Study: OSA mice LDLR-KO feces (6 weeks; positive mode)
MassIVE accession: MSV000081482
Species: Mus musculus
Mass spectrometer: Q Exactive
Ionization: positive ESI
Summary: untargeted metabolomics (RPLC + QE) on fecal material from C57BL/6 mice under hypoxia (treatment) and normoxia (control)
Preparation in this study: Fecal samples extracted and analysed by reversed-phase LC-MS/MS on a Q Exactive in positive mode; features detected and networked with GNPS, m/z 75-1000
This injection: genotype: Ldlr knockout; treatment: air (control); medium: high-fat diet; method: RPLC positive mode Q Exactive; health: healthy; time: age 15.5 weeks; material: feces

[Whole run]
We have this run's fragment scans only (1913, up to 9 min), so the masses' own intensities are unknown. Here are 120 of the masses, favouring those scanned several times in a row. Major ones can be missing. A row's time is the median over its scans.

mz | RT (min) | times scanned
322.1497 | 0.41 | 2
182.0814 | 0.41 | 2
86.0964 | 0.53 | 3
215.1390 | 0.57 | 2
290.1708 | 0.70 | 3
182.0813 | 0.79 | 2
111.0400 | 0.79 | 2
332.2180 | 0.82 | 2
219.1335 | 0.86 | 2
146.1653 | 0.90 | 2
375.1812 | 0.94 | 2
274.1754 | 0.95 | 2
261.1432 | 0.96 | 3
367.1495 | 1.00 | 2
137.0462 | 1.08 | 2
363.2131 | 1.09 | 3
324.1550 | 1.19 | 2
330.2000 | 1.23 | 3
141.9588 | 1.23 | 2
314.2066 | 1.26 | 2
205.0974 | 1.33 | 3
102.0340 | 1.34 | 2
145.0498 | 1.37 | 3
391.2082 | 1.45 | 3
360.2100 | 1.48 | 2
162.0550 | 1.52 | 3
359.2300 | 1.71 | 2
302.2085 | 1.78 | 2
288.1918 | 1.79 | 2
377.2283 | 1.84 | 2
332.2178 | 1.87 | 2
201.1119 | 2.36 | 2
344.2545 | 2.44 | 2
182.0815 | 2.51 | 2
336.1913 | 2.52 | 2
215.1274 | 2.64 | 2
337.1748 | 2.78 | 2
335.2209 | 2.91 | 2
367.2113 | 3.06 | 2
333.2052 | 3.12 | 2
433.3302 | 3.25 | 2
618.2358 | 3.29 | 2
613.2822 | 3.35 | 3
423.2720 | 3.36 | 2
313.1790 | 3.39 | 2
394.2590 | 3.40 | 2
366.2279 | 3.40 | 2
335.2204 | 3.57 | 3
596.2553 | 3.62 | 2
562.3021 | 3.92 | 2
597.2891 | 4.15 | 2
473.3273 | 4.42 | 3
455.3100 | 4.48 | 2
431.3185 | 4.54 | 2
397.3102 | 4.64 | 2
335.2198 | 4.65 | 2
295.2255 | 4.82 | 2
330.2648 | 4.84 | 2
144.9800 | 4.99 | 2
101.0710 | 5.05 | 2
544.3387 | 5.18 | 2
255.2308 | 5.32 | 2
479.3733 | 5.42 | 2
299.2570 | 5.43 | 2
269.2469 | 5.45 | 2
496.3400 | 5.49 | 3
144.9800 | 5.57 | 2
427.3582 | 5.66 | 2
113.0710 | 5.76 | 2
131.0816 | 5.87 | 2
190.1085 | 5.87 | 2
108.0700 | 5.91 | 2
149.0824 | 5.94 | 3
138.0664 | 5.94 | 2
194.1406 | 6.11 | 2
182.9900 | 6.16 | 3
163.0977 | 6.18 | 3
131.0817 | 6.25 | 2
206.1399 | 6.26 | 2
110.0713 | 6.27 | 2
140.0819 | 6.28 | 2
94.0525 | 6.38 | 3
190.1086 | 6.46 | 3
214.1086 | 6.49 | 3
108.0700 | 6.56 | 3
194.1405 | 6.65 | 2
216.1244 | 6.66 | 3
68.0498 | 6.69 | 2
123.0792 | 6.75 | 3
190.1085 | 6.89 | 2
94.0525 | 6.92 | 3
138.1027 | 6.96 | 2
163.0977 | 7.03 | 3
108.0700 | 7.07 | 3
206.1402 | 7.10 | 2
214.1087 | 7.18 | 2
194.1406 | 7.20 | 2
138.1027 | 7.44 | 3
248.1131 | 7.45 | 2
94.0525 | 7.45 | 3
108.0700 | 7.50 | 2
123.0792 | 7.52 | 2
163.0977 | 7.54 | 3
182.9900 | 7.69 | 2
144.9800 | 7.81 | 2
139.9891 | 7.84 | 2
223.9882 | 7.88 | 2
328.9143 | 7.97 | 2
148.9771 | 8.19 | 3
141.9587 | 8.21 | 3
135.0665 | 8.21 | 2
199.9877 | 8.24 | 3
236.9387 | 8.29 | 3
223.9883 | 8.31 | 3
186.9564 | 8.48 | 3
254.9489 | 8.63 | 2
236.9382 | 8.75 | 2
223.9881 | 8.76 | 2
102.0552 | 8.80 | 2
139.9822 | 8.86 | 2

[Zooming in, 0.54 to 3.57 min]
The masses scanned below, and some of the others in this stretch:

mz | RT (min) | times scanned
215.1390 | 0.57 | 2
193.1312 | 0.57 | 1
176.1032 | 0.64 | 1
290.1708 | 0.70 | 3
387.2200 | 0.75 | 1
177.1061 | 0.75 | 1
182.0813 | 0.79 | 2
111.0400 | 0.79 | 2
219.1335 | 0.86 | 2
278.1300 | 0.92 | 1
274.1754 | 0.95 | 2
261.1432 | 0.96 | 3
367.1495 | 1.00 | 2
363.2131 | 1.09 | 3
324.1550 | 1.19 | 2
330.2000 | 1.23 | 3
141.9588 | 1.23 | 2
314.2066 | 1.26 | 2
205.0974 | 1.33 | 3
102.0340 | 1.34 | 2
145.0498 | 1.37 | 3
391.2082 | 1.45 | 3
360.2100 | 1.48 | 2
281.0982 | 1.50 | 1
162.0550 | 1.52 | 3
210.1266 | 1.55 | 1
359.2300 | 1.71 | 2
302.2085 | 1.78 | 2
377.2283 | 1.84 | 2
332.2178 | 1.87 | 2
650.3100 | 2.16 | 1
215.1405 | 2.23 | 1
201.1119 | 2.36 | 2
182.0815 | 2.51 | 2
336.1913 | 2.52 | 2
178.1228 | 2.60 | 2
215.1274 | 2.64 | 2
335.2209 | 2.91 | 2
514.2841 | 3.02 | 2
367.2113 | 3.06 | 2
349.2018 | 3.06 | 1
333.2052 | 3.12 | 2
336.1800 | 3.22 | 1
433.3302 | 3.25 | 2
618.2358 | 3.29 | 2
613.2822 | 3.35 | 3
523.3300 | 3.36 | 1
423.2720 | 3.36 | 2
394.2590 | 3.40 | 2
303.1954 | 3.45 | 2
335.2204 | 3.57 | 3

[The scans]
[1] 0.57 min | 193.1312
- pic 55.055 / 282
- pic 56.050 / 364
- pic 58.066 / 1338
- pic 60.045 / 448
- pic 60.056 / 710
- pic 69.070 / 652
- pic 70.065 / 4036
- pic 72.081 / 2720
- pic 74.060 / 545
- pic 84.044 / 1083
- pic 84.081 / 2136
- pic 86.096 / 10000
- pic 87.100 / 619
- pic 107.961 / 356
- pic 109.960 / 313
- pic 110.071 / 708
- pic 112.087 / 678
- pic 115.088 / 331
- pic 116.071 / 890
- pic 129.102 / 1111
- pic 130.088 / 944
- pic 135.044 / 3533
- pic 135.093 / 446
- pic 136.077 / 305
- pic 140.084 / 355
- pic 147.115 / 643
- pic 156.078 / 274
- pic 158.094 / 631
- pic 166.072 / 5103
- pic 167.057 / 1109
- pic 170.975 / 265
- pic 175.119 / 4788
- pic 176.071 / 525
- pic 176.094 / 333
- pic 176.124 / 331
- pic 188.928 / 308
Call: Tentative composition C9H18N2NaO+. This ion alone may not settle the call. (p = 0.63).
Annotated peaks: 58.066 = C3H8N+ | 60.045 = C2H6NO+ | 69.070 = C5H9+ | 70.065 = C4H8N+ | 72.081 = C4H10N+ | 74.060 = C3H8NO+ | 84.044 = C4H6NO+ | 84.081 = C5H10N+ | 86.096 = C5H12N+ | 129.102 = C6H13N2O+ (loss of C3H5Na)

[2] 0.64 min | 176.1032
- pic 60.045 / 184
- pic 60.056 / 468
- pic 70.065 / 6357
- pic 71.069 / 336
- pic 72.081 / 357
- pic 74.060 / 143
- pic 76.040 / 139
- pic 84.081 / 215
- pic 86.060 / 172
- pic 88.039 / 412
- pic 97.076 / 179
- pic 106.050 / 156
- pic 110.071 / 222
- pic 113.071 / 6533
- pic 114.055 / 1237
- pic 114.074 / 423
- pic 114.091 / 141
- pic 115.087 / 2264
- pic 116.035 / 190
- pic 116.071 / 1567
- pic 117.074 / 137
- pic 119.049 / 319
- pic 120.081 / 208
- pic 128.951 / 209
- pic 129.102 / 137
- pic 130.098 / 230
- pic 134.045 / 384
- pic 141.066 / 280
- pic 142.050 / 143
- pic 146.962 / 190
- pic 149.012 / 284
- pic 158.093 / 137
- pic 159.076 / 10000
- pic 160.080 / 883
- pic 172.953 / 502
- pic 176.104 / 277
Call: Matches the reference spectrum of Citrulline. Formula C6H13N3O3, ion [M+H]+, structure NC(=O)NCCCC(N)C(=O)O. Class: Organic acids and derivatives / Carboxylic acids and derivatives.
Annotated peaks: 70.065 = C4H8N+ | 86.060 = C4H8NO+ (loss of C2H6N2O2) | 97.076 = C5H9N2+ (loss of CH5NO3) | 113.071 = C5H9N2O+ (loss of CH5NO2) | 114.055 = C5H8NO2+ (loss of CH6N2O) | 115.087 = C5H11N2O+ (loss of CH3NO2) | 116.071 = C5H10NO2+ from *CCCC(N)C(=O)O | 130.098 = C5H12N3O+ (loss of CH2O2) | 141.066 = C6H9N2O2+ (loss of H2O + NH3) | 159.076 = C6H11N2O3+ (loss of NH3) | 176.104 = C6H14N3O3+ (precursor)

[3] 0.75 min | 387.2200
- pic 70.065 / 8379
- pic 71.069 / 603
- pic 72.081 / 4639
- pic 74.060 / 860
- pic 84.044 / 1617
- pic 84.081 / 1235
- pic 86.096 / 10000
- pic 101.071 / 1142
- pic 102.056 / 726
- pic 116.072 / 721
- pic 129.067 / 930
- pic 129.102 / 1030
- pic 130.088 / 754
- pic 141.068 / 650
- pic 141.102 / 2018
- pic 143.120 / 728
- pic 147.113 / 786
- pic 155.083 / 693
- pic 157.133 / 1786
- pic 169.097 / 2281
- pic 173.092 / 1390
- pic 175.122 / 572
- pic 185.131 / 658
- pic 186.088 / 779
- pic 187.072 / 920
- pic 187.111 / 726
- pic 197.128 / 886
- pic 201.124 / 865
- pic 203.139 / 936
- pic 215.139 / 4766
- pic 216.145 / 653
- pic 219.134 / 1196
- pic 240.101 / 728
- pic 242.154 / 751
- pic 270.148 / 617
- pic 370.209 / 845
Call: Low-mass fragments fit 102.056 C4H8NO2+, 101.071 C4H9N2O+, 86.096 C5H12N+, 84.081 C5H10N+, 84.044 C4H6NO+, 74.060 C3H8NO+, 72.081 C4H10N+, 70.065 C4H8N+. Commonly read as 86.096 (leucine or isoleucine immonium), 84.044 (glutamate or glutamine fragment), 70.065 (proline immonium), though other structures fit.

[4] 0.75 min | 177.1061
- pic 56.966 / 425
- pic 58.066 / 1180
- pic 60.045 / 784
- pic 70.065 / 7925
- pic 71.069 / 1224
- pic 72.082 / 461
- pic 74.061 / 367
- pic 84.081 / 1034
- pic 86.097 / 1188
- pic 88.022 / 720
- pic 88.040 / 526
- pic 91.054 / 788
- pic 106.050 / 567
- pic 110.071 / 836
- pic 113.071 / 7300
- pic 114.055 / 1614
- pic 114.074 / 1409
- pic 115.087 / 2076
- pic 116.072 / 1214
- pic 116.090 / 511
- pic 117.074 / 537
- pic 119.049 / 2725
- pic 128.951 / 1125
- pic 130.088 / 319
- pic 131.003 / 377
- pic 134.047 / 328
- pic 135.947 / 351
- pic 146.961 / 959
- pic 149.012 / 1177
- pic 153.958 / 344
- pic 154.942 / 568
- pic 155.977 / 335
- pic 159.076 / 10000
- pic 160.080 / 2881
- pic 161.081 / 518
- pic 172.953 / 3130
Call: [M+H]+ of C6H13N3O3, probably Citrulline, NC(=O)NCCCC(N)C(=O)O. (p = 0.85) Class: Carboxylic acids and derivatives. What was isolated is the M+1 isotope of that ion.

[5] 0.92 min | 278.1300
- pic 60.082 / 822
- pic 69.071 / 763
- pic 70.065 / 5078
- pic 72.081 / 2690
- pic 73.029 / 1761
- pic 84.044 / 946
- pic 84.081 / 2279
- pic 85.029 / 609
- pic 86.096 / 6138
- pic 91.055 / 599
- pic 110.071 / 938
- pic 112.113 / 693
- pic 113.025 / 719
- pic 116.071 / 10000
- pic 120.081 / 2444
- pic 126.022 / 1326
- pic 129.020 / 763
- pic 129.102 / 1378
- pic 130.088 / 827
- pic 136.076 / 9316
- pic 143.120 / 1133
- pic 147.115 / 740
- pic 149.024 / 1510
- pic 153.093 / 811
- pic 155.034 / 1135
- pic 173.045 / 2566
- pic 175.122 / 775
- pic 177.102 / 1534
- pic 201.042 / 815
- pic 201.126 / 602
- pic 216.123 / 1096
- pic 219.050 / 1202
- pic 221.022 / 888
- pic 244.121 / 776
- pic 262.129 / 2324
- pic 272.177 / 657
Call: Low-mass fragments fit 120.081 C8H10N+, 112.113 C7H14N+, 91.055 C7H7+, 86.096 C5H12N+, 84.081 C5H10N+, 84.044 C4H6NO+, 73.029 C3H5O2+, 72.081 C4H10N+, 70.065 C4H8N+, 69.071 C5H9+, 60.082 C3H10N+. Commonly read as 120.081 (phenylalanine immonium), 86.096 (leucine or isoleucine immonium), 84.081 (lysine or pipecolate immonium), though other structures fit. Candidate ion formulas, none certain: C15H21NO2P+, score 0.40.

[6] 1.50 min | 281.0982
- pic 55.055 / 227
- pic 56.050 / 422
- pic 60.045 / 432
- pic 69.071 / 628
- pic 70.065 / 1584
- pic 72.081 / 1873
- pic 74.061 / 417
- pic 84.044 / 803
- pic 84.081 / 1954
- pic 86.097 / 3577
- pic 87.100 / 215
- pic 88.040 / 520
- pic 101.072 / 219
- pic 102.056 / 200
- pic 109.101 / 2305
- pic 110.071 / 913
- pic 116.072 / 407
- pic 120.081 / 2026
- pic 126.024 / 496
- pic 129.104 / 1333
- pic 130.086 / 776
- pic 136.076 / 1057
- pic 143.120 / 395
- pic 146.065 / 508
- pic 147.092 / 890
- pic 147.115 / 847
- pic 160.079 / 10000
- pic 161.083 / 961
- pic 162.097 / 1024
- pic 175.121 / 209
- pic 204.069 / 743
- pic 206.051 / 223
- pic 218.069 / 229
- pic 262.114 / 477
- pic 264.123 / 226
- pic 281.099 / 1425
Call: Tentative composition C10H21N2O3S2+. (p = 0.66).
Annotated peaks: 56.050 = C3H6N+ | 60.045 = C2H6NO+ | 69.071 = C5H9+ | 70.065 = C4H8N+ | 72.081 = C4H10N+ | 74.061 = C3H8NO+ | 84.044 = C4H6NO+ | 84.081 = C5H10N+ | 86.097 = C5H12N+ | 88.040 = C3H6NO2+ | 109.101 = C8H13+ | 116.072 = C5H10NO2+ | 120.081 = C8H10N+ | 130.086 = C6H12NO2+ | 136.076 = C8H10NO+ | 147.092 = C9H11N2+ | 160.079 = C7H14NOS+ | 204.069 = C8H14NO3S+ (loss of C2H7NS) | 281.099 = C10H21N2O3S2+ (precursor)

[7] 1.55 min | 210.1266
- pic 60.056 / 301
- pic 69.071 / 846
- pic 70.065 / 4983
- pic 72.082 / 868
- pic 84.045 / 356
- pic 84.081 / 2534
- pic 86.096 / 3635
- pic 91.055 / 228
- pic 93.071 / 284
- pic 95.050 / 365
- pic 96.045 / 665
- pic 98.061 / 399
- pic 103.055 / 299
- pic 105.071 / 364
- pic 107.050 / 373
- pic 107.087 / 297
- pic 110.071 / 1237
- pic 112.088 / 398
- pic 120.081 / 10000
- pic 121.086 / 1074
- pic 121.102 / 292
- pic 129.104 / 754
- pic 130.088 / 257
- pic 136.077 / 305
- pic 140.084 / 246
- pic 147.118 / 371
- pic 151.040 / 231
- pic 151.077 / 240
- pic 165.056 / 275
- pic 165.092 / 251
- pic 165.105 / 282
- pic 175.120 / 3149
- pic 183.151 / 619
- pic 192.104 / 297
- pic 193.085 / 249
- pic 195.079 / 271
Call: Low-mass fragments fit 120.081 C8H10N+, 86.096 C5H12N+, 84.081 C5H10N+, 72.082 C4H10N+, 70.065 C4H8N+, 69.071 C5H9+. Commonly read as 120.081 (phenylalanine immonium), 86.096 (leucine or isoleucine immonium), 84.081 (lysine or pipecolate immonium), though other structures fit. Candidate ion formulas, none certain: C15H16N+, score 0.41.

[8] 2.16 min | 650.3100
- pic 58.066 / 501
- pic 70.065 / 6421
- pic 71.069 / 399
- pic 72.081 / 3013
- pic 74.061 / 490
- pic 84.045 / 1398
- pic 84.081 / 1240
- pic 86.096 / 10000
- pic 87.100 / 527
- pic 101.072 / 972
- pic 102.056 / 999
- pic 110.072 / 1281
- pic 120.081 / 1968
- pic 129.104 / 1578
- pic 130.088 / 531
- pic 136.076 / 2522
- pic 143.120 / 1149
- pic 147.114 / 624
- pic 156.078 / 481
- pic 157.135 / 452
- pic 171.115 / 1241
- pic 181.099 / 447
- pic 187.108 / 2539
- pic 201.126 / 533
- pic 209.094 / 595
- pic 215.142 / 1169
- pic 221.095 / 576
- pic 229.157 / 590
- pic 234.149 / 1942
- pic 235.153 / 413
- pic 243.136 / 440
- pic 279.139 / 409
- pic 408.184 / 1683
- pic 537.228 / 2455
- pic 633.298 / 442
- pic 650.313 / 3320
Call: C27H45N7NaO10+; most likely C27H45N7O10 as [M+Na]+. No structure assigned. This ion alone may not settle the call. (p = 0.79).
Annotated peaks: 58.066 = C3H8N+ | 70.065 = C4H8N+ | 72.081 = C4H10N+ | 74.061 = C3H8NO+ | 84.045 = C4H6NO+ | 84.081 = C5H10N+ | 86.096 = C5H12N+ | 101.072 = C4H9N2O+ | 102.056 = C4H8NO2+ | 120.081 = C8H10N+ | 136.076 = C8H10NO+ | 156.078 = C9H11NNa+ | 187.108 = C8H15N2O3+ | 201.126 = C12H18NaO+ | 209.094 = C13H14NaO+ | 229.157 = C14H22NaO+ | 234.149 = C14H20NO2+ | 650.313 = C27H45N7NaO10+ (precursor)

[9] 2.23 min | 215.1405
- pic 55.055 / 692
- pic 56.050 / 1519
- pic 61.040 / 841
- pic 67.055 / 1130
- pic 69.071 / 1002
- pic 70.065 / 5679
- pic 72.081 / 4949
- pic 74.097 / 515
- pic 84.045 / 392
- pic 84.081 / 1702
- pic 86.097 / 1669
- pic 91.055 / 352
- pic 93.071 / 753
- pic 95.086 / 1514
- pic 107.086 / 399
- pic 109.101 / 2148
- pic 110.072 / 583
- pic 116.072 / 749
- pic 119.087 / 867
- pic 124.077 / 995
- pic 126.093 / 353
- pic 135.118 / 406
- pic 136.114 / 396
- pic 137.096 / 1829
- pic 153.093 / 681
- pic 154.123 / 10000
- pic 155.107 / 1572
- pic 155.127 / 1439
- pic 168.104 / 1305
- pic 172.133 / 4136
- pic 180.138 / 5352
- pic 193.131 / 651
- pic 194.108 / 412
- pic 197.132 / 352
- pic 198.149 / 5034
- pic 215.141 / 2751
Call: Tentative composition C10H19N2O3+. A better scan would help confirm this. (p = 0.61).
Possible structures for C10H18N2O3 [M+H]+ (probability): Dethiobiotin, CC1NC(=O)NC1CCCCCC(=O)O, p=10% | other, p=90%
Annotated peaks: 55.055 = C4H7+ | 56.050 = C3H6N+ | 67.055 = C5H7+ | 69.071 = C5H9+ | 70.065 = C4H8N+ | 72.081 = C4H10N+ | 74.097 = C4H12N+ | 84.081 = C5H10N+ | 86.097 = C5H12N+ | 93.071 = C7H9+ | 95.086 = C7H11+ | 109.101 = C8H13+ | 137.096 = C9H13O+ (loss of CH6N2O2) | 154.123 = C9H16NO+ (loss of CH3NO2) | 155.107 = C9H15O2+ (loss of CH4N2O) | 172.133 = C9H18NO2+ (loss of HNCO) | 215.141 = C10H19N2O3+ (precursor)

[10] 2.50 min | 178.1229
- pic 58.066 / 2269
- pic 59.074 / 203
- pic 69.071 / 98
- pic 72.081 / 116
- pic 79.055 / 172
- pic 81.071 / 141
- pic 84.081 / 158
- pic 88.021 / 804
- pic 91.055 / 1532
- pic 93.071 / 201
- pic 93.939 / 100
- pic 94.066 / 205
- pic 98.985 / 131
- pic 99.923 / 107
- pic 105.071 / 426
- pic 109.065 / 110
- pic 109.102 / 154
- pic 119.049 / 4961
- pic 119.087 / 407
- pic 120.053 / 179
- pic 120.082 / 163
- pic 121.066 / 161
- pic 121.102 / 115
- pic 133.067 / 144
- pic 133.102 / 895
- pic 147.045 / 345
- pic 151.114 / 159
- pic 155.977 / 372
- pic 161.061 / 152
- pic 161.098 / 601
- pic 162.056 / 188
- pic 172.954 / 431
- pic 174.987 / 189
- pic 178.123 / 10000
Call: Ion formula C11H16NO+; adduct and structure open. (p = 1.00).
Possible structures for C11H16NO [M]+ (probability): (2-formylphenyl)methyl-trimethylazanium, C[N+](C)(C)Cc1ccccc1C=O, p=16% | trimethyl(phenacyl)azanium, C[N+](C)(C)CC(=O)c1ccccc1, p=9% | (3-formylphenyl)methyl-trimethylazanium, C[N+](C)(C)Cc1cccc(C=O)c1, p=6% | other, p=69%
Annotated peaks: 58.066 = C3H8N+ | 91.055 = C7H7+ (loss of C4H9NO) | 93.071 = C7H9+ (loss of C4H7NO) | 94.066 = C6H8N+ (loss of C5H8O) | 105.071 = C8H9+ (loss of C3H7NO) | 119.049 = C8H7O+ (loss of C3H9N) | 133.102 = C10H13+ (loss of CH3NO) | 178.123 = C11H16NO+ (precursor)

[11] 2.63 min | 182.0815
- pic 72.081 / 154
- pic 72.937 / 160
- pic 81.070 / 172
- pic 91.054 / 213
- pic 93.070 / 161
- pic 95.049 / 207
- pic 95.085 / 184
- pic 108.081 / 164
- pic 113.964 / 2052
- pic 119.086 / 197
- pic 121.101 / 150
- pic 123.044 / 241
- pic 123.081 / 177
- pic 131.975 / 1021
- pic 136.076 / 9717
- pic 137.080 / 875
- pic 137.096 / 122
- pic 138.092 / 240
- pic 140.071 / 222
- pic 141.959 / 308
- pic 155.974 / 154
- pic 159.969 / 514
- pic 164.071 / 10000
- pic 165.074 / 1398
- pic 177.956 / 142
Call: Ion formula C9H12NO3+; adduct and structure open. (p = 0.99).
Annotated peaks: 136.076 = C8H10NO+ (loss of CH2O2) | 164.071 = C9H10NO2+ (loss of H2O)

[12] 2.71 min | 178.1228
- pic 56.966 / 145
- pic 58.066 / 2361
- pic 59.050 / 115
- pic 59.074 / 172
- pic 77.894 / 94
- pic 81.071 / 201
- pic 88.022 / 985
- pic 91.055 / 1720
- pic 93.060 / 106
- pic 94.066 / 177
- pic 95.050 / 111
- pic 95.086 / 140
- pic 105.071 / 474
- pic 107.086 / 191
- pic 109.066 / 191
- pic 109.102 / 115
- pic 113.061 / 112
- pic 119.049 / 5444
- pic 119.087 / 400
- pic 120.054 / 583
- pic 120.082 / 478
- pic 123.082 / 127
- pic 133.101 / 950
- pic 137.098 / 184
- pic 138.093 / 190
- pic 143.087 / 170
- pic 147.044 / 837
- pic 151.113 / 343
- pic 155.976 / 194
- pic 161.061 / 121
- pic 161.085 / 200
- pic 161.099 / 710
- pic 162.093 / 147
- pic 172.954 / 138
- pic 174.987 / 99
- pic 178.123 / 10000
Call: Ion formula C11H16NO+; adduct and structure open. (p = 1.00).
Possible structures for C11H16NO [M]+ (probability): (3-formylphenyl)methyl-trimethylazanium, C[N+](C)(C)Cc1cccc(C=O)c1, p=23% | (2-formylphenyl)methyl-trimethylazanium, C[N+](C)(C)Cc1ccccc1C=O, p=23% | trimethyl(phenacyl)azanium, C[N+](C)(C)CC(=O)c1ccccc1, p=16% | (4-formylphenyl)methyl-trimethylazanium, C[N+](C)(C)Cc1ccc(C=O)cc1, p=4% | other, p=34%
Annotated peaks: 58.066 = C3H8N+ | 91.055 = C7H7+ (loss of C4H9NO) | 119.049 = C8H7O+ (loss of C3H9N) | 119.087 = C9H11+ (loss of C2H5NO) | 133.101 = C10H13+ (loss of CH3NO) | 151.113 = C10H15O+ (loss of HCN) | 178.123 = C11H16NO+ (precursor)

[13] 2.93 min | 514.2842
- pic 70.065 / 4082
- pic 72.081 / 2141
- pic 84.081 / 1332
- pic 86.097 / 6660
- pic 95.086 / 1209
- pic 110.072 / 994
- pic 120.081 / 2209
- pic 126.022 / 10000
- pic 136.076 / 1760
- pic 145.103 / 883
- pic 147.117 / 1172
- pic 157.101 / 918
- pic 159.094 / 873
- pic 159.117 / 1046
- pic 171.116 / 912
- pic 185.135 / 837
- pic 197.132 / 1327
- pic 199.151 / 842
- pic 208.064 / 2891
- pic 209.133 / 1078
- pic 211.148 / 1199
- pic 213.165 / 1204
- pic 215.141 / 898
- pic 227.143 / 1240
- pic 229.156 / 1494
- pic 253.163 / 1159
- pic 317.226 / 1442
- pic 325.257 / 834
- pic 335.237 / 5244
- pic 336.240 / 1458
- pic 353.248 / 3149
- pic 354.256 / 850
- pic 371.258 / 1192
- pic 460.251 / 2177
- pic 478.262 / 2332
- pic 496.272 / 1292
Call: C26H44NO7S+; most likely C26H43NO7S as [M+H]+. No structure assigned. (p = 0.92). Class: Steroids and steroid derivatives.
Possible structures for C26H43NO7S [M+H]+ (probability): 7-oxo-taurodeoxycholate, CC(CCC(=O)NCCS(=O)(=O)O)C1CCC2C3C(=O)CC4CC(O)CCC4(C)C3CC(O)C12C, p=18% | CC(CCC(=O)NCCS(=O)(=O)O)C1CCC2C3C(=O)C(O)C4CC(O)CCC4(C)C3CCC12C (in silico), p=4% | CC(CCC(=O)NCCS(=O)(=O)O)C1CC(O)C2=C3CCC4CC(O)CCC4(C)C3CC(O)C21C (in silico), p=3% | other, p=75%
Annotated peaks: 70.065 = C4H8N+ | 72.081 = C4H10N+ | 84.081 = C5H10N+ | 86.097 = C5H12N+ | 95.086 = C7H11+ | 120.081 = C8H10N+ | 126.022 = C2H8NO3S+ | 136.076 = C8H10NO+ | 147.117 = C11H15+ | 157.101 = C12H13+ | 159.117 = C12H15+ | 185.135 = C11H21S+ | 197.132 = C15H17+ | 199.151 = C12H23S+ | 208.064 = C7H14NO4S+ | 209.133 = C16H17+ | 211.148 = C16H19+ | 213.165 = C16H21+ | 227.143 = C16H19O+ | 317.226 = C24H29+ | 325.257 = C20H37OS+ | 335.237 = C24H31O+ | 353.248 = C24H33O2+ | 371.258 = C24H35O3+ | 460.251 = C26H38NO4S+ (loss of 3 H2O) | 478.262 = C26H40NO5S+ (loss of 2 H2O) | 496.272 = C26H42NO6S+ (loss of H2O)

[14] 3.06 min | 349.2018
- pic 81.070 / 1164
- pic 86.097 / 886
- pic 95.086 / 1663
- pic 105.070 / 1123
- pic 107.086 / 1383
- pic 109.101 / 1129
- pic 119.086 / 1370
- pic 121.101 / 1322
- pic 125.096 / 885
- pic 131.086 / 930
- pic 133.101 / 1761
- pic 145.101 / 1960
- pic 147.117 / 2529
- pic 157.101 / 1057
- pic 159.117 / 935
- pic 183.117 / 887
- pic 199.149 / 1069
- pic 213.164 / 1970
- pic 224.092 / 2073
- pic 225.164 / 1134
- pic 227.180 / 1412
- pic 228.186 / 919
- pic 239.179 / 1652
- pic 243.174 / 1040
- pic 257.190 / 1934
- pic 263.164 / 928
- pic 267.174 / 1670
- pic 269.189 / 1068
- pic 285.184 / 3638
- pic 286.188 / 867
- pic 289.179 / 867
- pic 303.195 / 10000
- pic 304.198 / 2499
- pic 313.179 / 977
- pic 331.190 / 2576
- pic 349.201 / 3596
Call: C20H29O5+; most likely C20H28O5 as [M+H]+. No structure assigned. (p = 0.82).
Possible structures for C20H28O5 [M+H]+ (probability): Gibberellin A14, C=C1CC23CC1CCC2C1(C)CCC(O)C(C)(C(=O)O)C1C3C(=O)O, p=26% | C=C1CC23CC1CCC2C1(CO)CCCC(C)(C(=O)O)C1C3C(=O)O, p=7% | C=C1CCC2C(C)(C(=O)O)CCCC2(C)C1CCC(C=O)=CC(=O)O, p=4% | other, p=63%
Annotated peaks: 81.070 = C6H9+ | 95.086 = C7H11+ | 105.070 = C8H9+ | 107.086 = C8H11+ | 109.101 = C8H13+ | 119.086 = C9H11+ | 121.101 = C9H13+ | 125.096 = C8H13O+ | 131.086 = C10H11+ | 133.101 = C10H13+ | 145.101 = C11H13+ | 147.117 = C11H15+ | 157.101 = C12H13+ | 159.117 = C12H15+ | 183.117 = C14H15+ | 199.149 = C15H19+ | 213.164 = C16H21+ | 225.164 = C17H21+ | 227.180 = C17H23+ | 239.179 = C18H23+ | 243.174 = C17H23O+ | 257.190 = C18H25O+ (loss of C2H4O4) | 263.164 = C16H23O3+ (loss of C4H6O2) | 267.174 = C19H23O+ | 269.189 = C19H25O+ (loss of CH4O4) | 285.184 = C19H25O2+ (loss of CH2O2 + H2O) | 289.179 = C18H25O3+ (loss of C2H4O2) | 303.195 = C19H27O3+ (loss of CH2O2) | 313.179 = C20H25O3+ (loss of 2 H2O) | 331.190 = C20H27O4+ (loss of H2O) | 349.201 = C20H29O5+ (precursor)

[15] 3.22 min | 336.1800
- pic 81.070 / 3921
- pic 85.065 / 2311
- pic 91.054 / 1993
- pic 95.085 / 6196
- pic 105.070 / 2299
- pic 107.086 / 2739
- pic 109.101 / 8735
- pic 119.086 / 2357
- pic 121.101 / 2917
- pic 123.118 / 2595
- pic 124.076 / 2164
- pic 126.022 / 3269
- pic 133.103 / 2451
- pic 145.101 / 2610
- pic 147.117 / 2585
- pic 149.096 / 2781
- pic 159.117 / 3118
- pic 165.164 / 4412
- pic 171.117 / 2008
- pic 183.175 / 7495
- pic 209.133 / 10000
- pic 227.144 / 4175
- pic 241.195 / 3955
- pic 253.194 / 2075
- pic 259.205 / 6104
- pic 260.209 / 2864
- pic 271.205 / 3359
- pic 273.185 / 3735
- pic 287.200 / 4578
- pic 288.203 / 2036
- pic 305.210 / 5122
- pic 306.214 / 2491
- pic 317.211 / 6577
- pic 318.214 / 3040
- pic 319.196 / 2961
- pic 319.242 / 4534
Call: Low-mass fragments fit 171.117 C13H15+, 165.164 C12H21+, 159.117 C12H15+, 147.117 C11H15+, 145.101 C11H13+, 124.076 C7H10NO+, 121.101 C9H13+, 119.086 C9H11+, 109.101 C8H13+, 107.086 C8H11+, 105.070 C8H9+, 95.085 C7H11+, 91.054 C7H7+, 81.070 C6H9+. Commonly read as 91.054 (benzyl or tropylium), though other structures fit. Candidate ion formulas, none certain: C18H26NO5+, score 0.18.

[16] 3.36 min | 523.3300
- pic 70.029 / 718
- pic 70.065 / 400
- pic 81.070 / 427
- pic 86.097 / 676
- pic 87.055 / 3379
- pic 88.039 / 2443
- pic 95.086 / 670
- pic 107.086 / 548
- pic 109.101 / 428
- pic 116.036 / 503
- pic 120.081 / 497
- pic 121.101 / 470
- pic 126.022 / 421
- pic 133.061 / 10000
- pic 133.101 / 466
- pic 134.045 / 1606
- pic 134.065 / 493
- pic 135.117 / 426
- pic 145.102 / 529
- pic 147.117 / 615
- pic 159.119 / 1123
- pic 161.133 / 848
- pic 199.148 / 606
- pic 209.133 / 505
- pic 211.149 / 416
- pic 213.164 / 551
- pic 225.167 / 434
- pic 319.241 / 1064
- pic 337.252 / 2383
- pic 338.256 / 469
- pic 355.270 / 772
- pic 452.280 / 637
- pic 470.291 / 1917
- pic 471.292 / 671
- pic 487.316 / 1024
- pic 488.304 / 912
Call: Candidate ion formulas, none certain: C28H48N2O5P+, score 0.52. If right, neutral C28H47N2O5P, [M+H]+. Under C28H48N2O5P+: assigned product ions: 319.241 C17H36O3P+, 213.164 C16H21+, 211.149 C16H19+, 209.133 C16H17+, 199.148 C15H19+, 161.133 C12H17+, 147.117 C11H15+, 145.102 C11H13+, 135.117 C10H15+, 133.101 C10H13+, 121.101 C9H13+, 120.081 C8H10N+, 109.101 C8H13+, 107.086 C8H11+, 95.086 C7H11+, 88.039 C3H6NO2+, 87.055 C3H7N2O+, 86.097 C5H12N+, 81.070 C6H9+, 70.065 C4H8N+, 70.029 C3H4NO+.

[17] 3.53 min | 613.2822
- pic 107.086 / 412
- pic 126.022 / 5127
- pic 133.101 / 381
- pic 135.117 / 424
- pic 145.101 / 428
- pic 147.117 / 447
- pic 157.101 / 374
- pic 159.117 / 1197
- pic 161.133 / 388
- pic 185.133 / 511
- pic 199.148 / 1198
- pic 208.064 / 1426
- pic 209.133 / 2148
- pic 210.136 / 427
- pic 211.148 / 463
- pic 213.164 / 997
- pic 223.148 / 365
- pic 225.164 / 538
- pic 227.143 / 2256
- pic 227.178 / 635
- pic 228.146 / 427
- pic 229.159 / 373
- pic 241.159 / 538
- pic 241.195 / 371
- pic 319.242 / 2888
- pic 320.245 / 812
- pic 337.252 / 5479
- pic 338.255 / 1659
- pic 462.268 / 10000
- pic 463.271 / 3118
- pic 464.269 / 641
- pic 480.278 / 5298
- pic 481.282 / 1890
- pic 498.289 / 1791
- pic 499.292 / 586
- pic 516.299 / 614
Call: Tentatively 3-Sulfocholyltaurine, CC(CCC(=O)NCCS(=O)(=O)O)C1CCC2C3C(O)CC4CC(OS(=O)(=O)O)CCC4(C)C3CC(O)C12C or a related isomer (C26H45NO10S2, [M+NH4]+). (p = 0.52). Class: Steroids and steroid derivatives.
Possible structures for C26H45NO10S2 [M+NH4]+ (probability): 3-Sulfocholyltaurine, CC(CCC(=O)NCCS(=O)(=O)O)C1CCC2C3C(O)CC4CC(OS(=O)(=O)O)CCC4(C)C3CC(O)C12C, p=28% | CC(CCC(=O)NCCS(=O)(=O)O)C1CCC2C3C(OS(=O)(=O)O)CC4CC(O)CCC4(C)C3CC(O)C12C, p=14% | CC(CCC(=O)NCCS(=O)(=O)O)C1CCC2C3C(O)CC4CC(O)CCC4(C)C3CC(OS(=O)(=O)O)C12C (in silico), p=3% | other, p=55%
Annotated peaks: 107.086 = C8H11+ | 126.022 = C2H8NO3S+ | 135.117 = C10H15+ | 145.101 = C11H13+ | 147.117 = C11H15+ | 159.117 = C12H15+ | 185.133 = C14H17+ | 199.148 = C15H19+ | 208.064 = C7H14NO4S+ | 211.148 = C16H19+ | 213.164 = C16H21+ | 225.164 = C17H21+ | 227.143 = C16H19O+ | 241.159 = C17H21O+ | 464.269 = C22H42NO7S+ | 498.289 = C23H48NO6S2+ | 516.299 = C26H46NO7S+ (loss of H3NO3S)

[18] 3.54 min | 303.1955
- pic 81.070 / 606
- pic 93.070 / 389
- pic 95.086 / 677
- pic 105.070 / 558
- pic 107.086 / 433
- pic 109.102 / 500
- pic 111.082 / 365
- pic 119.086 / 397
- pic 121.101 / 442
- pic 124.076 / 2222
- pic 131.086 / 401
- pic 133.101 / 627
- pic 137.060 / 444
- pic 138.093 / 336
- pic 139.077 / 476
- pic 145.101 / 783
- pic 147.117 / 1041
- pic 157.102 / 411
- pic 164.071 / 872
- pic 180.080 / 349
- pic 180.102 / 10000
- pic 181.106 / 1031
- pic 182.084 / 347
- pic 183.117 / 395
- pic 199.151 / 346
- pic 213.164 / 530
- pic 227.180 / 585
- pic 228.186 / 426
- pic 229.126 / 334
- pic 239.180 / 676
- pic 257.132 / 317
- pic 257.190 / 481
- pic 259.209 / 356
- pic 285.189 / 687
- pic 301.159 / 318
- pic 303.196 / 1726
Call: Tentative composition C19H27O3+. Much of the strong signal is not assigned to this ion.

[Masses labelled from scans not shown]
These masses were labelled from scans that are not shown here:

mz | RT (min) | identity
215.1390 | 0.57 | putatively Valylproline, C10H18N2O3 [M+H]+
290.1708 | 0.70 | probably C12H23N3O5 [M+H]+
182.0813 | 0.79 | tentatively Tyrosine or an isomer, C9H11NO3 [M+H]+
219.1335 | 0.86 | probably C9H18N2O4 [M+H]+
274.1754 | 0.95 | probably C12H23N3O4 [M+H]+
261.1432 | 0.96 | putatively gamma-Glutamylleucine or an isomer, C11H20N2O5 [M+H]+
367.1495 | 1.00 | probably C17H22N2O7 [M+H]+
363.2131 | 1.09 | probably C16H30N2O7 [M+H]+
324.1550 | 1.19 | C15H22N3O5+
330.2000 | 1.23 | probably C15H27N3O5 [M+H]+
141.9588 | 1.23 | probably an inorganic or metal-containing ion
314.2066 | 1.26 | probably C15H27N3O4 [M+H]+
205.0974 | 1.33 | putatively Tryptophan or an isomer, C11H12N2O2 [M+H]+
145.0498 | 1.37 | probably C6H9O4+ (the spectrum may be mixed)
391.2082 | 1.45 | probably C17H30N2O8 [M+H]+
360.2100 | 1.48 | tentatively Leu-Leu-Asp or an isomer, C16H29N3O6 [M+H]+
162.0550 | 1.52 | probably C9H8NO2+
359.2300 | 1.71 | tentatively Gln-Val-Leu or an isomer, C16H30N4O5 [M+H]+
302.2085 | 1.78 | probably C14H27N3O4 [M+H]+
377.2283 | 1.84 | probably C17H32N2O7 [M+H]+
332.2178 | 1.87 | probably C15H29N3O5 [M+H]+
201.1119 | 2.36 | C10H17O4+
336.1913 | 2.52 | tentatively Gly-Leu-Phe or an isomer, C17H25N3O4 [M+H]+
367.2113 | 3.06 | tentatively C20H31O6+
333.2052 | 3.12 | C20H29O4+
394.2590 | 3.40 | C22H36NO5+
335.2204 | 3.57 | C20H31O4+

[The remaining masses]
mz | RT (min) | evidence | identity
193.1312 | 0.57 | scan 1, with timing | tentatively C9H18N2NaO+, though it may just be [M+NH4]+ of the molecule that gives 176.1032 (putatively Citrulline)
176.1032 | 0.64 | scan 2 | putatively Citrulline, C6H13N3O3 [M+H]+
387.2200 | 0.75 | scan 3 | unknown
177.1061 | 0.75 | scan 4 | perhaps an isotope peak of C6H14N3O3+
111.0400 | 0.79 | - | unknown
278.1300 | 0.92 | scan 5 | unknown
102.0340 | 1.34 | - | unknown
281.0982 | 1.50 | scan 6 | tentatively C10H21N2O3S2+
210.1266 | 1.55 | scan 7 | unknown
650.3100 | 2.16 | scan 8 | probably C27H45N7O10 [M+Na]+
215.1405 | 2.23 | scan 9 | tentatively C10H19N2O3+
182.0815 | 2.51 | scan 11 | C9H12NO3+
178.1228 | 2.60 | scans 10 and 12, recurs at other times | C11H16NO+ (perhaps background, or a peak's tail)
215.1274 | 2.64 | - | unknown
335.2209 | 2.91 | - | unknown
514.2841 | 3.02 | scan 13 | probably C26H43NO7S [M+H]+
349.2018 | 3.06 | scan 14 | probably C20H28O5 [M+H]+
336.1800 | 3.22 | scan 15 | unknown
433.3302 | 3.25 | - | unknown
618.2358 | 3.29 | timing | probably [M+Na]+ of the molecule that gives 613.2822 (tentatively 3-Sulfocholyltaurine or an isomer)
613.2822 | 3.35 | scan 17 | tentatively 3-Sulfocholyltaurine or an isomer, C26H45NO10S2 [M+NH4]+
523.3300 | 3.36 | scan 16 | unknown
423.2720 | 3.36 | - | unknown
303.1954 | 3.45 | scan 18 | tentatively C19H27O3+ (the spectrum may be mixed)

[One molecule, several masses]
- At 3.35 min, 2 masses probably come from one molecule, tentatively 3-Sulfocholyltaurine or an isomer (C26H45NO10S2): 613.2822 [M+NH4]+ and 618.2358 [M+Na]+.